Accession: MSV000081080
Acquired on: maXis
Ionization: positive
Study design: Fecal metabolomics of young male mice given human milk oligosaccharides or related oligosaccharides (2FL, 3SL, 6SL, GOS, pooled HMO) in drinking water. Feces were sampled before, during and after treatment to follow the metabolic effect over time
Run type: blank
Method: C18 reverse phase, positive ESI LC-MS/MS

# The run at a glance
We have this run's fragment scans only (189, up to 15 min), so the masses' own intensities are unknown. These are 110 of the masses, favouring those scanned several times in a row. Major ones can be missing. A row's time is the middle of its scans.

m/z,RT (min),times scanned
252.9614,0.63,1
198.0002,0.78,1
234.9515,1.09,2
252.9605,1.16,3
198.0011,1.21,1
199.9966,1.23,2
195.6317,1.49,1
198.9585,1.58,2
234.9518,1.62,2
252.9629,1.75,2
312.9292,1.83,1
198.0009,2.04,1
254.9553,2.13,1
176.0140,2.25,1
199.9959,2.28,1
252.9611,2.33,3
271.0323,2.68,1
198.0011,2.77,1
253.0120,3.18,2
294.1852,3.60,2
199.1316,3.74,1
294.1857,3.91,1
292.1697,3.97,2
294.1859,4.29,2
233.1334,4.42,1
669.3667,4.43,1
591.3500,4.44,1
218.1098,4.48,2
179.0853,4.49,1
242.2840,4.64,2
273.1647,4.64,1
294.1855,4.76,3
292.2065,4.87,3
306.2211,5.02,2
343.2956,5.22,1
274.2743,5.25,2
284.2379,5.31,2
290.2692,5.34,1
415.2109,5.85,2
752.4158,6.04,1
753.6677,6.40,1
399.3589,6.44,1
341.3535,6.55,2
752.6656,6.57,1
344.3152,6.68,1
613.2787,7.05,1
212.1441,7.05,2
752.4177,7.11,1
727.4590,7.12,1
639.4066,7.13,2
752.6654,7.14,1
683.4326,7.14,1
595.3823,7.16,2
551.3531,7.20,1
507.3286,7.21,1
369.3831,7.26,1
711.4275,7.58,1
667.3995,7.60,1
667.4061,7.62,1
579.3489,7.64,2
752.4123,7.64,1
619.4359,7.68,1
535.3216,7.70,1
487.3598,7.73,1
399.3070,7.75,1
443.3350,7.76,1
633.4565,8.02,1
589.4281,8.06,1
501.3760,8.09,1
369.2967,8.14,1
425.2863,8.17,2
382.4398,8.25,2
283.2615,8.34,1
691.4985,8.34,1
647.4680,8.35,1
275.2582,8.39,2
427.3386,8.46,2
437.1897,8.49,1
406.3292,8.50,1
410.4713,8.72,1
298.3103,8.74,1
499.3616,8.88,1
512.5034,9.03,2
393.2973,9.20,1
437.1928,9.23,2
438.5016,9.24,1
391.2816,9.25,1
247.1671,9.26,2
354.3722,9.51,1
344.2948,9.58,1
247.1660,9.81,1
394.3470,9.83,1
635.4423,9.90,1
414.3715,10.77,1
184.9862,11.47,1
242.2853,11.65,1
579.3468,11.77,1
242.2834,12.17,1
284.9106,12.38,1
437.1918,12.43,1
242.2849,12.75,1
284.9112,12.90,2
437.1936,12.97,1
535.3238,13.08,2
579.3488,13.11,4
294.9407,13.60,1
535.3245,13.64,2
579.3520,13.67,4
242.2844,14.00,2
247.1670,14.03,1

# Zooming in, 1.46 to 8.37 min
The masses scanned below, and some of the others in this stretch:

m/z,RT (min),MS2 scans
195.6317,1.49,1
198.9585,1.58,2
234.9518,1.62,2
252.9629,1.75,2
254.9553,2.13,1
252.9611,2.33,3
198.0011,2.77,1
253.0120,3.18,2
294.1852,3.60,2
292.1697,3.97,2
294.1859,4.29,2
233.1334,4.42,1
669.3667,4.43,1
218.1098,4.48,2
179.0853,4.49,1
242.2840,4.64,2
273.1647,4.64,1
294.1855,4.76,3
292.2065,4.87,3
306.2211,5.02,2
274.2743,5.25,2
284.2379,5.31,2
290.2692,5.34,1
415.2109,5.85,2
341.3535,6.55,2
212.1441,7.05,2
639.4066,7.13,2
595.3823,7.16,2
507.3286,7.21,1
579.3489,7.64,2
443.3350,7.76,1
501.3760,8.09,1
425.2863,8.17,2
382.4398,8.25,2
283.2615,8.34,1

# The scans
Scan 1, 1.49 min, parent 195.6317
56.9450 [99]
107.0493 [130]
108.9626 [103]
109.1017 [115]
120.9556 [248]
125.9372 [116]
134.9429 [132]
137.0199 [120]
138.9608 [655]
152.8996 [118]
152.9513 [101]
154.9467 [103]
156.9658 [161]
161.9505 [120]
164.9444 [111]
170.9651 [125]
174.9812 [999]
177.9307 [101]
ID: Reads as inorganic or metal-containing ion.

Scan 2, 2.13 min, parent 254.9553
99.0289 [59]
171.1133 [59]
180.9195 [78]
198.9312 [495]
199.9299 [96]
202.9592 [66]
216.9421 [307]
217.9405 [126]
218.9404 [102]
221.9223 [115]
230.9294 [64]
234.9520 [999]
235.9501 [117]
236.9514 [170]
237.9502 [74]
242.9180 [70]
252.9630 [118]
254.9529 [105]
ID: Reads as inorganic or metal-containing ion.

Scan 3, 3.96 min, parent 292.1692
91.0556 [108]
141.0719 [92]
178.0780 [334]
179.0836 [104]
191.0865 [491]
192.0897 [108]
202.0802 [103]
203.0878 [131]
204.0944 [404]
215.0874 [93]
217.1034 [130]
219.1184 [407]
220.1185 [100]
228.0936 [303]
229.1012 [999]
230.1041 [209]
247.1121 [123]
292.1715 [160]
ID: The ion is C20H22NO+.
Peaks: 292.1715: C20H22NO+ precursor; 247.1121: C18H15O+ (loss of C2H7N); 229.1012: C18H13+; 228.0936: C18H12+•; 219.1184: C17H15+ (loss of C3H7NO); 215.0874: C17H11+; 204.0944: C16H12+•; 191.0865: C15H11+ (loss of C5H11NO); 178.0780: C14H10+•

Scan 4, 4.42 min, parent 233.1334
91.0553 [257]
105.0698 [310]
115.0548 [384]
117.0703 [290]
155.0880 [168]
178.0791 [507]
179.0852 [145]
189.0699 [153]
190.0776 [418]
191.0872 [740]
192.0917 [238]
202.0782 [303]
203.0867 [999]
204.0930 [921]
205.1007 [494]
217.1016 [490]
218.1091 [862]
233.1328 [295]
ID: The ion is C18H17+.
Peaks: 233.1328: C18H17+ precursor; 218.1091: C17H14+•; 217.1016: C17H13+ (loss of CH4); 205.1007: C16H13+ (loss of C2H4); 204.0930: C16H12+•; 203.0867: C16H11+ (loss of C2H6); 191.0872: C15H11+ (loss of C3H6); 190.0776: C15H10+•; 189.0699: C15H9+ (loss of C3H8); 178.0791: C14H10+•; 117.0703: C9H9+ (loss of C9H8); 115.0548: C9H7+ (loss of C9H10); 105.0698: C8H9+ (loss of C10H8); 91.0553: C7H7+ (loss of C11H10)

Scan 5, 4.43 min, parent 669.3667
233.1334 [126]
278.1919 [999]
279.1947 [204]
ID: The ion is C42H50N2NaO4+.
Peaks: 278.1919: C20H24N+; 233.1334: C18H17+
Candidates for C21H25NO2 [2M+Na]+, with the chance of each: 0.15 CN(C)CCCC1(OC=O)c2ccccc2CCc2ccccc21 (in silico); 0.85 something else

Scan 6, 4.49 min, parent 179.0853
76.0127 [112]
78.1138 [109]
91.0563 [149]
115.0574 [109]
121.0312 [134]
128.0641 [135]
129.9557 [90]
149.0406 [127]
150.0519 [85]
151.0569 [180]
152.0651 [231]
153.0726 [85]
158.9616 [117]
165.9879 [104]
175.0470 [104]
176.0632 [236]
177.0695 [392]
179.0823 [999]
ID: Ion formula probably C14H11+.

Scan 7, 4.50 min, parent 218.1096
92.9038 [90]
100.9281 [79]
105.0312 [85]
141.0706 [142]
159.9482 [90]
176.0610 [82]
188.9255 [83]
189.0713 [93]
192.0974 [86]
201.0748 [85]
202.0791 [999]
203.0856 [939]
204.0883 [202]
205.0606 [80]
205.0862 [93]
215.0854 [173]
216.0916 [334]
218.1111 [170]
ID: Reads as metal adduct ion.

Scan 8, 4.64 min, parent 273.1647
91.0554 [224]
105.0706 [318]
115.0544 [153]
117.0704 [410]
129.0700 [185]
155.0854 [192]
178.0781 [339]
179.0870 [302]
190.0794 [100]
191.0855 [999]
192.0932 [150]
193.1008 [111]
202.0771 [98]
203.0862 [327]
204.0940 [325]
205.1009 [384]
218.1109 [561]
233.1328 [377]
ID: Formula only (level 4): ion C21H21+; adduct uncertain.
Peaks: 233.1328: C18H17+ (loss of C3H4); 218.1109: C17H14+•; 205.1009: C16H13+ (loss of C5H8); 204.0940: C16H12+•; 203.0862: C16H11+ (loss of C5H10); 193.1008: C15H13+ (loss of C6H8); 192.0932: C15H12+•; 191.0855: C15H11+ (loss of C6H10); 179.0870: C14H11+ (loss of C7H10); 178.0781: C14H10+•; 155.0854: C12H11+ (loss of C9H10); 129.0700: C10H9+ (loss of C11H12); 117.0704: C9H9+ (loss of C12H12); 115.0544: C9H7+ (loss of C12H14); 105.0706: C8H9+ (loss of C13H12); 91.0554: C7H7+ (loss of C14H14)

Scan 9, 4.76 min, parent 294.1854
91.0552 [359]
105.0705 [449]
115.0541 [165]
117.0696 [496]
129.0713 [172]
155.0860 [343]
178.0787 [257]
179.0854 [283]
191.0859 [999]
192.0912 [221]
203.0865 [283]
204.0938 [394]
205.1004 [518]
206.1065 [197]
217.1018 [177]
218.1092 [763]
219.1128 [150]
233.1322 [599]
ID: The ion is C20H24NO+. Class: Dibenzocycloheptenes.
Peaks: 233.1322: C18H17+ (loss of C2H7NO); 218.1092: C17H14+•; 217.1018: C17H13+; 204.0938: C16H12+•; 191.0859: C15H11+ (loss of C5H13NO); 179.0854: C14H11+ (loss of C6H13NO); 178.0787: C14H10+•; 155.0860: C12H11+ (loss of C8H13NO); 117.0696: C9H9+ (loss of C11H15NO); 115.0541: C9H7+ (loss of C11H17NO); 105.0705: C8H9+ (loss of C12H15NO); 91.0552: C7H7+

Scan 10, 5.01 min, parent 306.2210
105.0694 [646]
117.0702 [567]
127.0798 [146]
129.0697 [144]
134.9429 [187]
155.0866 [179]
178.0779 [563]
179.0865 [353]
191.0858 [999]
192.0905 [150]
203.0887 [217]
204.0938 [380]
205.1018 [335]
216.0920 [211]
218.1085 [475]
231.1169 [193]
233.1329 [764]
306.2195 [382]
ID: Ion formula probably C22H28N+.
Peaks: 306.2195: C22H28N+ precursor; 233.1329: C18H17+ (loss of C4H11N); 218.1085: C17H14+•; 205.1018: C16H13+ (loss of C6H15N); 204.0938: C16H12+•; 191.0858: C15H11+ (loss of C7H17N); 179.0865: C14H11+ (loss of C8H17N); 178.0779: C14H10+•; 155.0866: C12H11+ (loss of C10H17N); 129.0697: C10H9+ (loss of C12H19N); 117.0702: C9H9+ (loss of C13H19N); 105.0694: C8H9+

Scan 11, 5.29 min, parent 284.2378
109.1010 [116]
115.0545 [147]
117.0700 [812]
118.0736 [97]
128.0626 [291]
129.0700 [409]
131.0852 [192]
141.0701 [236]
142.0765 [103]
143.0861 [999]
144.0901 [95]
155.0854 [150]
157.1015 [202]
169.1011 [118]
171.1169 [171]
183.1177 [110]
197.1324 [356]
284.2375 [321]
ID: The ion is C20H30N+.
Peaks: 284.2375: C20H30N+ precursor; 197.1324: C15H17+ (loss of C5H13N); 183.1177: C14H15+ (loss of C6H15N); 171.1169: C13H15+ (loss of C7H15N); 169.1011: C13H13+ (loss of C7H17N); 157.1015: C12H13+ (loss of C8H17N); 155.0854: C12H11+ (loss of C8H19N); 143.0861: C11H11+ (loss of C9H19N); 141.0701: C11H9+ (loss of C9H21N); 131.0852: C10H11+ (loss of C10H19N); 129.0700: C10H9+ (loss of C10H21N); 128.0626: C10H8+•; 117.0700: C9H9+ (loss of C11H21N); 115.0545: C9H7+ (loss of C11H23N); 109.1010: C8H13+ (loss of C12H17N)

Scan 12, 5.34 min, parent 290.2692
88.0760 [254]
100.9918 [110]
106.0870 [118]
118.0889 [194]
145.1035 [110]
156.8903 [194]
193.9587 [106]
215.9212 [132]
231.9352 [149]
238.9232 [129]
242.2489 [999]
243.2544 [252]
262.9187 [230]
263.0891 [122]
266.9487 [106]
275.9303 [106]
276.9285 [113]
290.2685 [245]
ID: Ion formula probably C16H36NO3+. Some main peaks are unassigned, so the spectrum may be mixed.

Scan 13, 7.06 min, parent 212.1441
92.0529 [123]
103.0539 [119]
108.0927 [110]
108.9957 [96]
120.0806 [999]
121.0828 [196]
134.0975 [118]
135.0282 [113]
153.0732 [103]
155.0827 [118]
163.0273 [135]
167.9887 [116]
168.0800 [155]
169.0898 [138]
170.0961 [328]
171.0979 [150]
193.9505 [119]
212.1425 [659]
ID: C15H18N+; most likely C15H17N as [M+H]+. No structure assigned.
Peaks: 212.1425: C15H18N+ precursor; 170.0961: C12H12N+ (loss of C3H6); 169.0898: C12H11N+•; 134.0975: C9H12N+ (loss of C6H6); 120.0806: C8H10N+ (loss of C7H8); 103.0539: C8H7+ (loss of C7H11N)
Candidates, with the chance of each: 0.06 pronethalol, CC(C)NCC(O)c1ccc2ccccc2c1 as [M+H-H2O]+; 0.04 N-phenyl-4-propan-2-ylaniline, CC(C)c1ccc(Nc2ccccc2)cc1 as [M+H]+; 0.03 N-phenyl-3-propan-2-ylaniline, CC(C)c1cccc(Nc2ccccc2)c1 as [M+H]+; 0.87 something else

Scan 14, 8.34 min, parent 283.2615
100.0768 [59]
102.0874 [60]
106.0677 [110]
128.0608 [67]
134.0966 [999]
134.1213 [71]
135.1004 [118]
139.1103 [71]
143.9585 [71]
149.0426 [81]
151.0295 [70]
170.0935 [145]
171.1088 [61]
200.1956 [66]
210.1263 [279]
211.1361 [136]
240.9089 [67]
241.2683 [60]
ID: Unassigned.

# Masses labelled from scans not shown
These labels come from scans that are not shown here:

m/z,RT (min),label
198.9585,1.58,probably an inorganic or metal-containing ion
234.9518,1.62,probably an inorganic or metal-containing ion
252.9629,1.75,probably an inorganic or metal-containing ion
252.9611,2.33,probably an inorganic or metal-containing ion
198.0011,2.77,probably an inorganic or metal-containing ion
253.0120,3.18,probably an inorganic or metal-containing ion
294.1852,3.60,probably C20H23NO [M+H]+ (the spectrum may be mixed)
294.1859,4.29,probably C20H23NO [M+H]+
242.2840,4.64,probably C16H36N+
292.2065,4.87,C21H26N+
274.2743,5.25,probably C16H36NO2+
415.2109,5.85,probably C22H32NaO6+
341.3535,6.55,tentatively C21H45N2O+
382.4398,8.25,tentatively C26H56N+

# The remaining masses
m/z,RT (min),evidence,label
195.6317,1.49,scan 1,probably an inorganic or metal-containing ion
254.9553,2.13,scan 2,probably an inorganic or metal-containing ion
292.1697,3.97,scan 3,C20H22NO+
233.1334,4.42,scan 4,C18H17+
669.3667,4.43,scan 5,C42H50N2NaO4+
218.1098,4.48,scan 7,probably a metal adduct ion
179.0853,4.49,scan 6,tentatively C14H11+
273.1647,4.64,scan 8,C21H21+
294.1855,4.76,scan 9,C20H24NO+
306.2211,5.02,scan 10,tentatively C22H28N+
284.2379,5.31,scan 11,C20H30N+
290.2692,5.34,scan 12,tentatively C16H36NO3+ (the spectrum may be mixed)
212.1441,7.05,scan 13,probably C15H17N [M+H]+
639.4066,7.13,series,"likely a PEG-type polymer or detergent, one of a series 44.026 Da apart in neutral mass"
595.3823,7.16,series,"likely a PEG-type polymer or detergent, one of a series 44.026 Da apart in neutral mass"
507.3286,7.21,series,"likely a PEG-type polymer or detergent, one of a series 44.026 Da apart in neutral mass"
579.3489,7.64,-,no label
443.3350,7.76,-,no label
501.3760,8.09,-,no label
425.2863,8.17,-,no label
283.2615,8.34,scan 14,no label